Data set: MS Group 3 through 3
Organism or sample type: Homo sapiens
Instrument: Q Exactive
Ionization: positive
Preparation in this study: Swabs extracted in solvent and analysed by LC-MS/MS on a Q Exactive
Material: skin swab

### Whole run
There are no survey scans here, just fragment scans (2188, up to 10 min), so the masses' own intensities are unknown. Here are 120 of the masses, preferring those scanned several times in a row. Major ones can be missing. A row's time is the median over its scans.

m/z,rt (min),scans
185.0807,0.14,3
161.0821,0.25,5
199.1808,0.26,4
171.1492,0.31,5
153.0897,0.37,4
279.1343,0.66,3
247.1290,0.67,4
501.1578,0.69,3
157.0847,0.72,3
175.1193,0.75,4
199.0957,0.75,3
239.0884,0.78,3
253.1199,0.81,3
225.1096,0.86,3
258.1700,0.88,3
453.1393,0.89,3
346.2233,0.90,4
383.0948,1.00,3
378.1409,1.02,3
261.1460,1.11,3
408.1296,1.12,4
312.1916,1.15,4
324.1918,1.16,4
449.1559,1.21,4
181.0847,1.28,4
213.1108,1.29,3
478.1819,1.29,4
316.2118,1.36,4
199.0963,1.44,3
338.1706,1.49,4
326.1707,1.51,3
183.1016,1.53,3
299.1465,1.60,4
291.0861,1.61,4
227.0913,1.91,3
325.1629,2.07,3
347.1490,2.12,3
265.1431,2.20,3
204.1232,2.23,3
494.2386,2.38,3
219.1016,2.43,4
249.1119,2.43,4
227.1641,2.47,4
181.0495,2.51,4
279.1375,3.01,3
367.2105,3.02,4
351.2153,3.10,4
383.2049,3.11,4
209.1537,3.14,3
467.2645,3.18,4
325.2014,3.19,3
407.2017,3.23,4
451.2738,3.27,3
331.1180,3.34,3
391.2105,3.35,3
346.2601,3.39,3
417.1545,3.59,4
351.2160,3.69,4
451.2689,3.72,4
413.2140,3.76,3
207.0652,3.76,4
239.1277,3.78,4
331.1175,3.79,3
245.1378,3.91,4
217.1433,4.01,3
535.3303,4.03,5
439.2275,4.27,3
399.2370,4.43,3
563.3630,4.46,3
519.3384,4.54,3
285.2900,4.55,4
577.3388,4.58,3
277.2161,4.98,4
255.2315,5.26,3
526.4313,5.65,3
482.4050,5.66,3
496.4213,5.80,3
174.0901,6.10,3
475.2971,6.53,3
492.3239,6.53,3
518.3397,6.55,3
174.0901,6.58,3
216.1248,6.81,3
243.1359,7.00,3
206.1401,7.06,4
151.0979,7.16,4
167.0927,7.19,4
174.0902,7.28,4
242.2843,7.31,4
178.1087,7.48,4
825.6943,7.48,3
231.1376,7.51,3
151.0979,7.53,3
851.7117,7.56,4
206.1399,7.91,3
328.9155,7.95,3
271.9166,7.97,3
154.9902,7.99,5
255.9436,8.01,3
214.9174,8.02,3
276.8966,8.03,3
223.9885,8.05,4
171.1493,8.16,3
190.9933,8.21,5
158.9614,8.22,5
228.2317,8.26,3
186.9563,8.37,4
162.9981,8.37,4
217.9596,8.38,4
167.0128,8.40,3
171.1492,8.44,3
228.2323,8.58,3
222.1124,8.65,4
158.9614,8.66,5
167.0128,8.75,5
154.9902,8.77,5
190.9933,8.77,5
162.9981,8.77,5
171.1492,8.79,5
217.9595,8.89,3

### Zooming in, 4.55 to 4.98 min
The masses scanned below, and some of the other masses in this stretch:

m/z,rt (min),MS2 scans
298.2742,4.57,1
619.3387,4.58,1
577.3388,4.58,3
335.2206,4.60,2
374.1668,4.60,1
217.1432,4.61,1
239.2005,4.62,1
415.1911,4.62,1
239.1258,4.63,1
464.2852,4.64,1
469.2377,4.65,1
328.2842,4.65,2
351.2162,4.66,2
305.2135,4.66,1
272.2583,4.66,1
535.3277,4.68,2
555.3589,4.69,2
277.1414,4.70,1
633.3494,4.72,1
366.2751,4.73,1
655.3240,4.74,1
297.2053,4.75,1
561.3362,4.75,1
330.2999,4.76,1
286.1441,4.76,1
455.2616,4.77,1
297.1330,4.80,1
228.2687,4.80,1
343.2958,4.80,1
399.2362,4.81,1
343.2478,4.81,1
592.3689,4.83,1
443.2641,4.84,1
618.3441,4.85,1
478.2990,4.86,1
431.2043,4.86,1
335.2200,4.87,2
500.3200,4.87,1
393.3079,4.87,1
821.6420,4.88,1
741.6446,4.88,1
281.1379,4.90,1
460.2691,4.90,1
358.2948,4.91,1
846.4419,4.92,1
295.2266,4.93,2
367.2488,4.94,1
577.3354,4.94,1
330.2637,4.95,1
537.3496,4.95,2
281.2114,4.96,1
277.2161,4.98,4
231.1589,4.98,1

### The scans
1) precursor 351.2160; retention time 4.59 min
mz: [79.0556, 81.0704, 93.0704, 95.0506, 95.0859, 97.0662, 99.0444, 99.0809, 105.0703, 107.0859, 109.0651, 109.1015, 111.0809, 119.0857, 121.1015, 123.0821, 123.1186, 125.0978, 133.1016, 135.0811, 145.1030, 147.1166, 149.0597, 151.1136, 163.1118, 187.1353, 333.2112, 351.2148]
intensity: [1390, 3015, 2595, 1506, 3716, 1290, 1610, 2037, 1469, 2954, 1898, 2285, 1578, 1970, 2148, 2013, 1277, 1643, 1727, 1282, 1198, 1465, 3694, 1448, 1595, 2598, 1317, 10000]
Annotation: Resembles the [M+H-H2O]+ spectrum of FA 18:3;O2 (m/z 293.2111); the precursor differs by +C2H2O2. Ion formula C20H31O5+. The scaffold is a hypothesis.
Peaks:
- m/z 81.0704 C6H9+
- m/z 93.0704 C7H9+
- m/z 95.0859 C7H11+
- m/z 105.0703 C8H9+
- m/z 107.0859 C8H11+
- m/z 109.0651 C7H9O+
- m/z 109.1015 C8H13+
- m/z 111.0809 C7H11O+
- m/z 119.0857 C9H11+
- m/z 133.1016 C10H13+
- m/z 147.1166 C11H15+
- m/z 149.0597 C9H9O2+
- m/z 163.1118 C11H15O+ (loss of C9H16O4)
- m/z 351.2148 C20H31O5+ (precursor)

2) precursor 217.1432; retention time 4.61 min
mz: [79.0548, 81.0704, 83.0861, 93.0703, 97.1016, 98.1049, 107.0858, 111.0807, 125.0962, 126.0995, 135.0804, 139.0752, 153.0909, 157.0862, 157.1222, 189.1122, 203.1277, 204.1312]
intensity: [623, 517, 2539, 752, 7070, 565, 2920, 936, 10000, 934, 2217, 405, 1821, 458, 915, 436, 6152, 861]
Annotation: [M+H]+ of C11H20O4, probably Dimethyl azelate, COC(=O)CCCCCCCC(=O)OC. Estimated probability 0.71. Class: Fatty Acyls.
Candidates for C11H20O4 [M+H]+, with the chance of each:
- Dimethyl azelate, COC(=O)CCCCCCCC(=O)OC: 0.71
- 10-Methoxy-10-oxodecanoic acid, COC(=O)CCCCCCCCC(=O)O: 0.04
- something else: 0.25
Peaks:
- m/z 79.0548 C6H7+
- m/z 81.0704 C6H9+ (loss of C5H12O4)
- m/z 83.0861 C6H11+ (loss of C5H10O4)
- m/z 93.0703 C7H9+
- m/z 97.1016 C7H13+ (loss of C4H8O4)
- m/z 107.0858 C8H11+
- m/z 111.0807 C7H11O+ (loss of C4H10O3)
- m/z 139.0752 C8H11O2+
- m/z 153.0909 C9H13O2+
- m/z 157.0862 C8H13O3+ (loss of C3H8O)
- m/z 157.1222 C9H17O2+ from *CCCCCCCC(=O)OC
- m/z 189.1122 C9H17O4+ (loss of C2H4)
- m/z 203.1277 C10H19O4+ (loss of CH2)

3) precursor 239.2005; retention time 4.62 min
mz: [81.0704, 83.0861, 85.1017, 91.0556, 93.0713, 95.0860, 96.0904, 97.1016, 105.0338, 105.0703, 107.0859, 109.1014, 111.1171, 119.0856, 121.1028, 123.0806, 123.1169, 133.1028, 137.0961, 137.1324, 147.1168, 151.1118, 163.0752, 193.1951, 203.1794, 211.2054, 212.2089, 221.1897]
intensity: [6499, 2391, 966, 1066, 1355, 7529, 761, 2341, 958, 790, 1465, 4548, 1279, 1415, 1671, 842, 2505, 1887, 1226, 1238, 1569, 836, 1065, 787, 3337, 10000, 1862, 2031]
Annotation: The ion is C15H27O2+. Estimated probability 1.00.
Peaks:
- m/z 81.0704 C6H9+ (loss of C9H18O2)
- m/z 83.0861 C6H11+ (loss of C9H16O2)
- m/z 85.1017 C6H13+ (loss of C9H14O2)
- m/z 95.0860 C7H11+ (loss of C8H16O2)
- m/z 97.1016 C7H13+ (loss of C8H14O2)
- m/z 105.0703 C8H9+
- m/z 107.0859 C8H11+ (loss of C7H16O2)
- m/z 109.1014 C8H13+ (loss of C7H14O2)
- m/z 111.1171 C8H15+ (loss of C7H12O2)
- m/z 119.0856 C9H11+
- m/z 123.1169 C9H15+ (loss of C6H12O2)
- m/z 137.0961 C9H13O+ (loss of C6H14O)
- m/z 137.1324 C10H17+ (loss of C5H10O2)
- m/z 151.1118 C10H15O+ (loss of C5H12O)
- m/z 193.1951 C14H25+ (loss of CH2O2)
- m/z 203.1794 C15H23+ (loss of 2 H2O)
- m/z 211.2054 C14H27O+ (loss of CO)
- m/z 221.1897 C15H25O+ (loss of H2O)

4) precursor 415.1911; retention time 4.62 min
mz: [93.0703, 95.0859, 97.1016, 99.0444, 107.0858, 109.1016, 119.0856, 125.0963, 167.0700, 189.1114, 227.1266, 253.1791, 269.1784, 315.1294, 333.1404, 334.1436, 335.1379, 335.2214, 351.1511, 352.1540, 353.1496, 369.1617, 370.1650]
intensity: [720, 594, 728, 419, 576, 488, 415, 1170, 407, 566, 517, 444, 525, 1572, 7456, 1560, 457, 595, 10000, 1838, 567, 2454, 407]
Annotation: Low-mass fragments fit 107.0858 C8H11+, 97.1016 C7H13+, 95.0859 C7H11+, 93.0703 C7H9+.

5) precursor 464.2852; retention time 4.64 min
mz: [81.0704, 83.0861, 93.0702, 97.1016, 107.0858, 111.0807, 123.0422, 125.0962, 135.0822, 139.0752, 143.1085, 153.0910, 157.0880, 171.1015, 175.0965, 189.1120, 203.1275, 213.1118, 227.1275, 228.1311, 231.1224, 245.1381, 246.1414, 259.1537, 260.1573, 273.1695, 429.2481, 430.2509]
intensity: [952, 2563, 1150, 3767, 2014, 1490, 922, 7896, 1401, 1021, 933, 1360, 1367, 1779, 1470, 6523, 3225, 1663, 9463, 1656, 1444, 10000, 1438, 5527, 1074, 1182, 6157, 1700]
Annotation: Likely formula C22H38O9 ([M+NH4]+, ion C22H42NO9+). Estimated probability 0.97.
Candidates for C22H38O9 [M+NH4]+, with the chance of each:
- COC(=O)CCCCCCCC(=O)OCC(O)COC(=O)CCCCCCCC(=O)O (in silico): 0.05
- COC(=O)CCCCCCCC(=O)OC(CO)COC(=O)CCCCCCCC(=O)O (in silico): 0.04
- COC(=O)CCCCCCCC(=O)OCC(CO)OC(=O)CCCCCCCC(=O)O (in silico): 0.04
- something else: 0.87
Peaks:
- m/z 81.0704 C6H9+
- m/z 83.0861 C6H11+
- m/z 93.0702 C7H9+
- m/z 97.1016 C7H13+
- m/z 107.0858 C8H11+
- m/z 111.0807 C7H11O+
- m/z 139.0752 C8H11O2+
- m/z 153.0910 C9H13O2+
- m/z 157.0880 C11H11N+•
- m/z 171.1015 C9H15O3+
- m/z 175.0965 C8H15O4+
- m/z 189.1120 C9H17O4+
- m/z 203.1275 C10H19O4+
- m/z 213.1118 C11H17O4+
- m/z 227.1275 C12H19O4+
- m/z 231.1224 C11H19O5+
- m/z 245.1381 C12H21O5+
- m/z 259.1537 C13H23O5+
- m/z 273.1695 C14H25O5+ (loss of C8H17NO4)
- m/z 429.2481 C22H37O8+ (loss of H2O + NH3)

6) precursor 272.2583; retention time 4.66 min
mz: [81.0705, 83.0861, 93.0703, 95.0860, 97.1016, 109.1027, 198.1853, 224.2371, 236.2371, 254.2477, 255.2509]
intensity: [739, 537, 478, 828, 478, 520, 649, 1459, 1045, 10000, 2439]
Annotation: Likely formula C16H33NO2 ([M+H]+, ion C16H34NO2+). Estimated probability 0.96.
Peaks:
- m/z 81.0705 C6H9+
- m/z 83.0861 C6H11+ (loss of C10H23NO2)
- m/z 93.0703 C7H9+
- m/z 95.0860 C7H11+
- m/z 97.1016 C7H13+ (loss of C9H21NO2)
- m/z 198.1853 C12H24NO+ (loss of C4H10O)
- m/z 224.2371 C15H30N+ (loss of CH4O2)
- m/z 236.2371 C16H30N+ (loss of 2 H2O)
- m/z 254.2477 C16H32NO+ (loss of H2O)

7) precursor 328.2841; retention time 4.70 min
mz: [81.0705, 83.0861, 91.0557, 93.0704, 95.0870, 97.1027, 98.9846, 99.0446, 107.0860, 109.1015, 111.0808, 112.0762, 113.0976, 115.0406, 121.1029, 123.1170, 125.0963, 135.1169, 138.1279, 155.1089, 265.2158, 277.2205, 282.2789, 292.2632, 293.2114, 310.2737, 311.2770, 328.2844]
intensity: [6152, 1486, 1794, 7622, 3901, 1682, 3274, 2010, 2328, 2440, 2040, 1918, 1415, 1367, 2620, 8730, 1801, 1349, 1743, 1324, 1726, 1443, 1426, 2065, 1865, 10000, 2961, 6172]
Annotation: The ion is C19H38NO3+. Estimated probability 0.99.
Peaks:
- m/z 81.0705 C6H9+
- m/z 83.0861 C6H11+
- m/z 93.0704 C7H9+
- m/z 99.0446 C5H7O2+
- m/z 107.0860 C8H11+
- m/z 109.1015 C8H13+
- m/z 111.0808 C7H11O+
- m/z 112.0762 C6H10NO+
- m/z 123.1170 C9H15+
- m/z 135.1169 C10H15+
- m/z 138.1279 C9H16N+ (loss of C10H22O3)
- m/z 265.2158 C17H29O2+
- m/z 282.2789 C18H36NO+ (loss of CH2O2)
- m/z 292.2632 C19H34NO+ (loss of 2 H2O)
- m/z 310.2737 C19H36NO2+ (loss of H2O)
- m/z 328.2844 C19H38NO3+ (precursor)

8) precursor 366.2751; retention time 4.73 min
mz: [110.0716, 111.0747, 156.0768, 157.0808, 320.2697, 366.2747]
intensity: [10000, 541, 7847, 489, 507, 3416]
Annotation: Likely formula C20H35N3O3 ([M+H]+, ion C20H36N3O3+). Estimated probability 0.98. Class: Carboxylic acids and derivatives.
Candidates for C20H35N3O3 [M+H]+, with the chance of each:
- C14:0 N-Acyl Histidine, CCCCCCCCCCCCCC(=O)NC(Cc1cnc[nH]1)C(=O)O: 0.14
- something else: 0.86
Peaks:
- m/z 110.0716 C5H8N3+
- m/z 156.0768 C6H10N3O2+
- m/z 320.2697 C19H34N3O+ (loss of CH2O2)
- m/z 366.2747 C20H36N3O3+ (precursor)

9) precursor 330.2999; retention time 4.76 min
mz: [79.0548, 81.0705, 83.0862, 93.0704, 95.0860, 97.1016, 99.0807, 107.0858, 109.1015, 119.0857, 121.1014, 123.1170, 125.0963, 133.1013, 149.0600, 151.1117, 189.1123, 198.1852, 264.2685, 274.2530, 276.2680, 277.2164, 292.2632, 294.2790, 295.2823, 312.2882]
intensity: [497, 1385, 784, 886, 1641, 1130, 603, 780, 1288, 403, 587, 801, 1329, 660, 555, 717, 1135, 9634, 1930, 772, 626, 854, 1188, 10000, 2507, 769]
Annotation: Likely formula C19H39NO3 ([M+H]+, ion C19H40NO3+). Estimated probability 0.89.
Candidates for C19H39NO3 [M+H]+, with the chance of each:
- Penaresidin A, CCC(C)C(O)CCCCCCCCCCC1NC(CO)C1O: 0.05
- CCC(C)CC(O)CCCCCCCCCC1NC(CO)C1O: 0.03
- something else: 0.92
Peaks:
- m/z 79.0548 C6H7+
- m/z 81.0705 C6H9+
- m/z 83.0862 C6H11+
- m/z 93.0704 C7H9+
- m/z 95.0860 C7H11+
- m/z 97.1016 C7H13+
- m/z 99.0807 C6H11O+
- m/z 107.0858 C8H11+
- m/z 109.1015 C8H13+
- m/z 119.0857 C9H11+
- m/z 123.1170 C9H15+
- m/z 133.1013 C10H13+
- m/z 151.1117 C10H15O+
- m/z 198.1852 C12H24NO+ (loss of C7H16O2)
- m/z 264.2685 C18H34N+
- m/z 276.2680 C19H34N+ (loss of 3 H2O)
- m/z 294.2790 C19H36NO+ (loss of 2 H2O)

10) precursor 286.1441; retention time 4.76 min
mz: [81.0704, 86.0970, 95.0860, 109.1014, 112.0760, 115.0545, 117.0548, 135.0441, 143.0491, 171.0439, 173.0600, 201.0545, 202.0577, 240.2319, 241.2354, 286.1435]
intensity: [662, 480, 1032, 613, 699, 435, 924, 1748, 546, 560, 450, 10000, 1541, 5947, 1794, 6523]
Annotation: The ion is C17H20NO3+. Estimated probability 1.00. Class: Benzodioxoles.
Peaks:
- m/z 81.0704 C6H9+
- m/z 86.0970 C5H12N+
- m/z 95.0860 C7H11+ (loss of C10H9NO3)
- m/z 109.1014 C8H13+ (loss of C9H7NO3)
- m/z 112.0760 C6H10NO+ (loss of C11H10O2)
- m/z 115.0545 C9H7+ (loss of C8H13NO3)
- m/z 117.0548 C5H9O3+ (loss of C12H11N)
- m/z 135.0441 C8H7O2+ (loss of C9H13NO)
- m/z 143.0491 C10H7O+ (loss of C7H13NO2)
- m/z 171.0439 C11H7O2+ (loss of C6H13NO)
- m/z 173.0600 C11H9O2+ (loss of C6H11NO)
- m/z 201.0545 C12H9O3+ (loss of C5H11N)
- m/z 286.1435 C17H20NO3+ (precursor)

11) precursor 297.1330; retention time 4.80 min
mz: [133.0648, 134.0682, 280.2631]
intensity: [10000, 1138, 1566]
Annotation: The ion is C15H21O6+. Estimated probability 0.97.
Peaks:
- m/z 133.0648 C9H9O+ (loss of C6H12O5)

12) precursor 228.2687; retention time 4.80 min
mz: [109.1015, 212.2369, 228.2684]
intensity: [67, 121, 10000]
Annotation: The ion is C15H34N+. Estimated probability 0.99. Class: Organonitrogen compounds.
Peaks:
- m/z 212.2369 C14H30N+ (loss of CH4)
- m/z 228.2684 C15H34N+ (precursor)

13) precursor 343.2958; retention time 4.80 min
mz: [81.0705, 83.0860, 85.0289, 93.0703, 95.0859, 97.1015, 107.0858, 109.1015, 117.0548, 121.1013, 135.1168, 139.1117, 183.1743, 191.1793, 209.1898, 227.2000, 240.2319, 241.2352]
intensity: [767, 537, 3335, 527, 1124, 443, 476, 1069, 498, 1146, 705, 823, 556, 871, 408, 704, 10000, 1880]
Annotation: The ion is C19H39N2O3+. Estimated probability 1.00.
Peaks:
- m/z 81.0705 C6H9+
- m/z 83.0860 C6H11+
- m/z 85.0289 C4H5O2+
- m/z 93.0703 C7H9+
- m/z 95.0859 C7H11+
- m/z 97.1015 C7H13+
- m/z 107.0858 C8H11+
- m/z 109.1015 C8H13+
- m/z 117.0548 C5H9O3+
- m/z 135.1168 C10H15+
- m/z 139.1117 C9H15O+
- m/z 183.1743 C12H23O+ (loss of C7H16N2O2)
- m/z 209.1898 C14H25O+ (loss of C5H14N2O2)
- m/z 227.2000 C14H27O2+ (loss of C5H12N2O)
- m/z 240.2319 C15H30NO+ (loss of C4H9NO2)

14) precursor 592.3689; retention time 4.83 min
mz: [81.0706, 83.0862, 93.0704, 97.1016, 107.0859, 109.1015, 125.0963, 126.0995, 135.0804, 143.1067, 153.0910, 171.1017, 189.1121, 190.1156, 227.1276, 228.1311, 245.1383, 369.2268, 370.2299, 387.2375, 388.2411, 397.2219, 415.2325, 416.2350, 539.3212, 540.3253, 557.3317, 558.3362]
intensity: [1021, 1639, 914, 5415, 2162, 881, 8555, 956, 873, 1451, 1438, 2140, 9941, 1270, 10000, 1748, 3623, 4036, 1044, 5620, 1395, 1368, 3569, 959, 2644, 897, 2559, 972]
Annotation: Likely formula C29H50O11 ([M+NH4]+, ion C29H54NO11+). Estimated probability 0.99.
Peaks:
- m/z 81.0706 C6H9+
- m/z 83.0862 C6H11+
- m/z 93.0704 C7H9+
- m/z 97.1016 C7H13+
- m/z 107.0859 C8H11+
- m/z 109.1015 C8H13+
- m/z 143.1067 C8H15O2+
- m/z 153.0910 C9H13O2+
- m/z 171.1017 C9H15O3+
- m/z 189.1121 C9H17O4+
- m/z 227.1276 C12H19O4+
- m/z 245.1383 C12H21O5+
- m/z 369.2268 C20H33O6+
- m/z 387.2375 C20H35O7+
- m/z 415.2325 C21H35O8+ (loss of C8H19NO3)
- m/z 539.3212 C29H47O9+ (loss of 2 H2O + NH3)
- m/z 557.3317 C29H49O10+ (loss of H2O + NH3)

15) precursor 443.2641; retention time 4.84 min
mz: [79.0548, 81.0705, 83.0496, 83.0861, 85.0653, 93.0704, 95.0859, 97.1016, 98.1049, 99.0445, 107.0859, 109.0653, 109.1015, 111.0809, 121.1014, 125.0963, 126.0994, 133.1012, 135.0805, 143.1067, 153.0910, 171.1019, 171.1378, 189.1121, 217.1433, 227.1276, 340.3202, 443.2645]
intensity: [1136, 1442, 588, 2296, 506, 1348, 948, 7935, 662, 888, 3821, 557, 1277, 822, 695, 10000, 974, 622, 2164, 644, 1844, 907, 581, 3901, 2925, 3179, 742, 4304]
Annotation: The ion is C23H39O8+. Estimated probability 0.94.
Peaks:
- m/z 79.0548 C6H7+
- m/z 81.0705 C6H9+
- m/z 83.0496 C5H7O+
- m/z 83.0861 C6H11+
- m/z 85.0653 C5H9O+
- m/z 93.0704 C7H9+
- m/z 95.0859 C7H11+
- m/z 97.1016 C7H13+
- m/z 99.0445 C5H7O2+
- m/z 107.0859 C8H11+
- m/z 109.0653 C7H9O+
- m/z 109.1015 C8H13+
- m/z 111.0809 C7H11O+
- m/z 133.1012 C10H13+
- m/z 143.1067 C8H15O2+
- m/z 153.0910 C9H13O2+
- m/z 171.1019 C9H15O3+
- m/z 171.1378 C10H19O2+
- m/z 189.1121 C9H17O4+
- m/z 217.1433 C11H21O4+
- m/z 227.1276 C12H19O4+
- m/z 443.2645 C23H39O8+ (precursor)

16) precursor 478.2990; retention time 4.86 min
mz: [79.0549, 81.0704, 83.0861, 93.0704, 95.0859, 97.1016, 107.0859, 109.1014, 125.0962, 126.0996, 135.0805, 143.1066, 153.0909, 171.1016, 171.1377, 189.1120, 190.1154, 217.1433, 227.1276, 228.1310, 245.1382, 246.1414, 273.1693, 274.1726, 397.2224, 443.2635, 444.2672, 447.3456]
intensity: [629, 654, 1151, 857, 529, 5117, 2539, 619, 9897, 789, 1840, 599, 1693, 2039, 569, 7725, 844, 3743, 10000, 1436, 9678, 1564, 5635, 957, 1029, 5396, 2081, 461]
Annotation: Likely formula C23H40O9 ([M+NH4]+, ion C23H44NO9+). Estimated probability 0.98. Class: Glycerolipids.
Candidates for C23H40O9 [M+NH4]+, with the chance of each:
- CCOC(=O)CCCCCCCC(=O)OCC(O)COC(=O)CCCCCCCC(=O)O (in silico): 0.08
- CCOC(=O)CCCCCCCC(=O)OCC(CO)OC(=O)CCCCCCCC(=O)O (in silico): 0.06
- CCOC(=O)CCCCCCCC(=O)OC(CO)COC(=O)CCCCCCCC(=O)O (in silico): 0.03
- something else: 0.83
Peaks:
- m/z 79.0549 C6H7+
- m/z 81.0704 C6H9+
- m/z 83.0861 C6H11+
- m/z 93.0704 C7H9+
- m/z 95.0859 C7H11+
- m/z 97.1016 C7H13+
- m/z 107.0859 C8H11+
- m/z 109.1014 C8H13+
- m/z 143.1066 C8H15O2+
- m/z 153.0909 C9H13O2+
- m/z 171.1016 C9H15O3+
- m/z 171.1377 C10H19O2+
- m/z 189.1120 C9H17O4+
- m/z 217.1433 C11H21O4+
- m/z 227.1276 C12H19O4+
- m/z 245.1382 C12H21O5+
- m/z 273.1693 C14H25O5+
- m/z 397.2224 C21H33O7+
- m/z 443.2635 C23H39O8+ (loss of H2O + NH3)

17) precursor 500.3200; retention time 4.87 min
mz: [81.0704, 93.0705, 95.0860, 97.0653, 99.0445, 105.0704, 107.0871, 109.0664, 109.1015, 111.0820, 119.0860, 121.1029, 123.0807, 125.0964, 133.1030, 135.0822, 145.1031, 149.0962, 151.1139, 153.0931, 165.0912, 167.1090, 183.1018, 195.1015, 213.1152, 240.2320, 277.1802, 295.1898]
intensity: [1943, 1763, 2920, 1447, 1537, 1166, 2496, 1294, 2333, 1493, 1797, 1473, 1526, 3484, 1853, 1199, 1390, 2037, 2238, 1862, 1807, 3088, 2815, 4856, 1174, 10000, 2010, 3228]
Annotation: The ion is C26H46NO8+. Estimated probability 0.98.
Peaks:
- m/z 81.0704 C6H9+
- m/z 93.0705 C7H9+
- m/z 95.0860 C7H11+
- m/z 97.0653 C6H9O+
- m/z 99.0445 C5H7O2+
- m/z 105.0704 C8H9+
- m/z 109.1015 C8H13+
- m/z 119.0860 C9H11+
- m/z 149.0962 C10H13O+
- m/z 165.0912 C10H13O2+
- m/z 183.1018 C10H15O3+
- m/z 195.1015 C11H15O3+
- m/z 213.1152 C14H15NO+•
- m/z 240.2320 C15H30NO+
- m/z 277.1802 C17H25O3+
- m/z 295.1898 C17H27O4+

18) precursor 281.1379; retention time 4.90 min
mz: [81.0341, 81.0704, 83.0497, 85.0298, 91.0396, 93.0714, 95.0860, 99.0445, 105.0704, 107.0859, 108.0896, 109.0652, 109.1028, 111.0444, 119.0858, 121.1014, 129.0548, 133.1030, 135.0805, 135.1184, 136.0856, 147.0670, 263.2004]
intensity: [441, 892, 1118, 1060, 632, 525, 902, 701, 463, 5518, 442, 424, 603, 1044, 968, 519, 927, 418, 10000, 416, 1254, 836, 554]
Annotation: The ion is C15H21O5+. Estimated probability 0.99.
Candidates for C15H22O6 [M+H-H2O]+, with the chance of each:
- Cc1ccc(C2OC(CO)C(O)C(C(O)CO)O2)cc1C: 0.09
- Cc1ccc(C2OCC(O)C(C(O)C(O)CO)O2)c(C)c1: 0.05
- something else: 0.86
Peaks:
- m/z 81.0341 C5H5O+
- m/z 81.0704 C6H9+
- m/z 83.0497 C5H7O+ (loss of C10H14O4)
- m/z 91.0396 C3H7O3+ (loss of C12H14O2)
- m/z 95.0860 C7H11+ (loss of C8H10O5)
- m/z 99.0445 C5H7O2+ (loss of C10H14O3)
- m/z 105.0704 C8H9+ (loss of C7H12O5)
- m/z 107.0859 C8H11+ (loss of C7H10O5)
- m/z 109.0652 C7H9O+ (loss of C8H12O4)
- m/z 111.0444 C6H7O2+ (loss of C9H14O3)
- m/z 119.0858 C9H11+ (loss of C6H10O5)
- m/z 129.0548 C6H9O3+ (loss of C9H12O2)

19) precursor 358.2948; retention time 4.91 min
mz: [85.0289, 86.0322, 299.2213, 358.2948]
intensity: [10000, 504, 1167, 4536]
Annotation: Lipid: CAR 13:0 (C20H39NO4, [M+H]+).
Peaks:
- m/z 85.0289 C4H5O2+
- m/z 299.2213 C17H31O4+ (loss of C3H9N)
- m/z 358.2948 C20H40NO4+ (precursor)

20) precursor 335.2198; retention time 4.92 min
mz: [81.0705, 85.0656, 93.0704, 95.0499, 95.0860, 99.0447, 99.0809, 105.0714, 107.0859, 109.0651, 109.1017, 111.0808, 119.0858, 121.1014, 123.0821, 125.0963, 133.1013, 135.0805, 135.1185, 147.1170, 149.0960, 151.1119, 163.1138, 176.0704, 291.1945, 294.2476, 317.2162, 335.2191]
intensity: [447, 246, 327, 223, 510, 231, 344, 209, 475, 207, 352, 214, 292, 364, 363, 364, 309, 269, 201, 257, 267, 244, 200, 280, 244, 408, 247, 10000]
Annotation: Tentatively the lipid FA 18:2;O2 (C18H32O4, [M+Na]+). Estimated probability 0.52.
Peaks:
- m/z 81.0705 C6H9+
- m/z 85.0656 C5H9O+
- m/z 93.0704 C7H9+
- m/z 95.0499 C6H7O+
- m/z 95.0860 C7H11+
- m/z 99.0447 C5H7O2+
- m/z 99.0809 C6H11O+
- m/z 107.0859 C8H11+
- m/z 109.0651 C7H9O+
- m/z 109.1017 C8H13+
- m/z 111.0808 C7H11O+
- m/z 119.0858 C9H11+
- m/z 133.1013 C10H13+
- m/z 147.1170 C11H15+
- m/z 149.0960 C10H13O+
- m/z 151.1119 C10H15O+ (loss of C8H17NaO3)
- m/z 335.2191 C18H32NaO4+ (precursor)

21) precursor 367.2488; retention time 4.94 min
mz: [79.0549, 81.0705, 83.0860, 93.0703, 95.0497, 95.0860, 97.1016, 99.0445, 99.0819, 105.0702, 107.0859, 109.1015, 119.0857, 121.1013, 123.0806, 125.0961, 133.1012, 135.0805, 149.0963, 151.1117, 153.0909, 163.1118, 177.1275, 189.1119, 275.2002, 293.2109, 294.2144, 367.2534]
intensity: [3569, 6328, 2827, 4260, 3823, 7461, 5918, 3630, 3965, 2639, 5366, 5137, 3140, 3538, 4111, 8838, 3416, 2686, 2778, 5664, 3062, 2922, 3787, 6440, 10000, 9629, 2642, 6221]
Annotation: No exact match. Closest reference: FA 18:2;O3 ([M+H-H2O]+ 311.2217), shifted by +56.0262 (+C3H4O). That gives C21H35O5+. The link is tentative.
Peaks:
- m/z 79.0549 C6H7+
- m/z 81.0705 C6H9+
- m/z 83.0860 C6H11+
- m/z 93.0703 C7H9+
- m/z 95.0497 C6H7O+
- m/z 95.0860 C7H11+
- m/z 97.1016 C7H13+
- m/z 105.0702 C8H9+
- m/z 107.0859 C8H11+
- m/z 109.1015 C8H13+
- m/z 119.0857 C9H11+
- m/z 133.1012 C10H13+
- m/z 149.0963 C10H13O+
- m/z 151.1117 C10H15O+
- m/z 153.0909 C9H13O2+
- m/z 163.1118 C11H15O+
- m/z 177.1275 C12H17O+ (loss of C9H18O4)
- m/z 275.2002 C18H27O2+ (loss of C3H8O3)
- m/z 293.2109 C18H29O3+ (loss of C3H6O2)

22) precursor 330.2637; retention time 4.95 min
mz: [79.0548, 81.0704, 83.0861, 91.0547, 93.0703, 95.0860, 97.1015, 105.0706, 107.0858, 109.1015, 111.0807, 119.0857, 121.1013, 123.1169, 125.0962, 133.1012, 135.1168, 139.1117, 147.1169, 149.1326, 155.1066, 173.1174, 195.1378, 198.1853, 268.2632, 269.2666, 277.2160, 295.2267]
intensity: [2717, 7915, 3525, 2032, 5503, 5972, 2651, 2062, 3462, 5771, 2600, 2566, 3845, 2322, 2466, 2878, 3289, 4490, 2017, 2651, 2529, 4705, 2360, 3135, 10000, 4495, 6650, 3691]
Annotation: Comes out with scan 20, and together they fit one molecule, C18H32O4, as [M+Na]+ there and [M+NH4]+ here. The ion is then C18H36NO4+.
Peaks:
- m/z 79.0548 C6H7+
- m/z 81.0704 C6H9+
- m/z 83.0861 C6H11+
- m/z 91.0547 C7H7+
- m/z 93.0703 C7H9+
- m/z 95.0860 C7H11+
- m/z 97.1015 C7H13+
- m/z 105.0706 C8H9+
- m/z 107.0858 C8H11+
- m/z 109.1015 C8H13+
- m/z 111.0807 C7H11O+
- m/z 119.0857 C9H11+
- m/z 123.1169 C9H15+
- m/z 133.1012 C10H13+
- m/z 135.1168 C10H15+
- m/z 139.1117 C9H15O+ (loss of C9H21NO3)
- m/z 147.1169 C11H15+
- m/z 149.1326 C11H17+
- m/z 155.1066 C9H15O2+ (loss of C9H21NO2)
- m/z 173.1174 C9H17O3+ (loss of C9H19NO)
- m/z 198.1853 C12H24NO+ (loss of C6H12O3)
- m/z 268.2632 C17H34NO+ (loss of CH2O3)
- m/z 277.2160 C18H29O2+ (loss of 2 H2O + NH3)
- m/z 295.2267 C18H31O3+ (loss of H2O + NH3)

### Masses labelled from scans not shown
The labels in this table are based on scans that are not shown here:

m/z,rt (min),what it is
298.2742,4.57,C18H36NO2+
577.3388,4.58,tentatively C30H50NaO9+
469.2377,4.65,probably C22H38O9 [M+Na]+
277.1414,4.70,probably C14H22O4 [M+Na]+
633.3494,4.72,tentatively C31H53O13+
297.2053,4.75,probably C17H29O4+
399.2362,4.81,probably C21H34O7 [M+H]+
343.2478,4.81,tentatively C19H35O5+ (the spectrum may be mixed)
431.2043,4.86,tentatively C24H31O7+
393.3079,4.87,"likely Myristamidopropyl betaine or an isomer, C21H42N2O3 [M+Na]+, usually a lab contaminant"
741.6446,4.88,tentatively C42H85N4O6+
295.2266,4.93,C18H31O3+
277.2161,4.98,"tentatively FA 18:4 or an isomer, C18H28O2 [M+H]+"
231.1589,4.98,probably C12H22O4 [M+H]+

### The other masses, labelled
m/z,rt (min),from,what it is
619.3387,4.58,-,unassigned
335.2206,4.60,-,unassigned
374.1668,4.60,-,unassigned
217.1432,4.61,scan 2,"likely Dimethyl azelate, C11H20O4 [M+H]+"
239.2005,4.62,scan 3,C15H27O2+
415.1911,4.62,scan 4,unassigned
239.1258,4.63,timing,probably [M+Na]+ of the molecule that gives 217.1432 (likely Dimethyl azelate)
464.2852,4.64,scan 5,probably C22H38O9 [M+NH4]+
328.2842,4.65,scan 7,C19H38NO3+
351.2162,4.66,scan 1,C20H31O5+
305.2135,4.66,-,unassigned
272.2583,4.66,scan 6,probably C16H33NO2 [M+H]+
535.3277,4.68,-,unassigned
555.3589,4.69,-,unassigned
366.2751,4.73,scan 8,probably C20H35N3O3 [M+H]+
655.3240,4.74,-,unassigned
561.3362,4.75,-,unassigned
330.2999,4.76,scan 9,probably C19H39NO3 [M+H]+
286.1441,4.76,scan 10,C17H20NO3+
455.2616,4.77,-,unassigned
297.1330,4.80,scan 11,C15H21O6+
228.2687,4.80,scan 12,C15H34N+
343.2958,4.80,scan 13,C19H39N2O3+
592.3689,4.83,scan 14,probably C29H50O11 [M+NH4]+
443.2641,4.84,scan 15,C23H39O8+
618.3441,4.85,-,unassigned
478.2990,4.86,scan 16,probably C23H40O9 [M+NH4]+
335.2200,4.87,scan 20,"tentatively FA 18:2;O2, C18H32O4 [M+Na]+"
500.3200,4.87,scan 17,C26H46NO8+
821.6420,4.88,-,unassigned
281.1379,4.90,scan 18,C15H21O5+
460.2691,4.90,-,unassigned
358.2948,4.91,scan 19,"CAR 13:0, C20H39NO4 [M+H]+"
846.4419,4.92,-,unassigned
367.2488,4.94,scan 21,C21H35O5+
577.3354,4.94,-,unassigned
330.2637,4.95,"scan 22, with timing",probably [M+NH4]+ of the molecule that gives 335.2200 (tentatively FA 18:2;O2)
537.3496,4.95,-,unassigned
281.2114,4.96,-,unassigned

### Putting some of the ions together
- At 4.61 min, 2 masses probably come from one molecule, likely Dimethyl azelate (C11H20O4): 217.1432 [M+H]+ and 239.1258 [M+Na]+.
- At 4.87 min, 2 masses probably come from one molecule, tentatively FA 18:2;O2 (C18H32O4): 335.2200 [M+Na]+ and 330.2637 [M+NH4]+.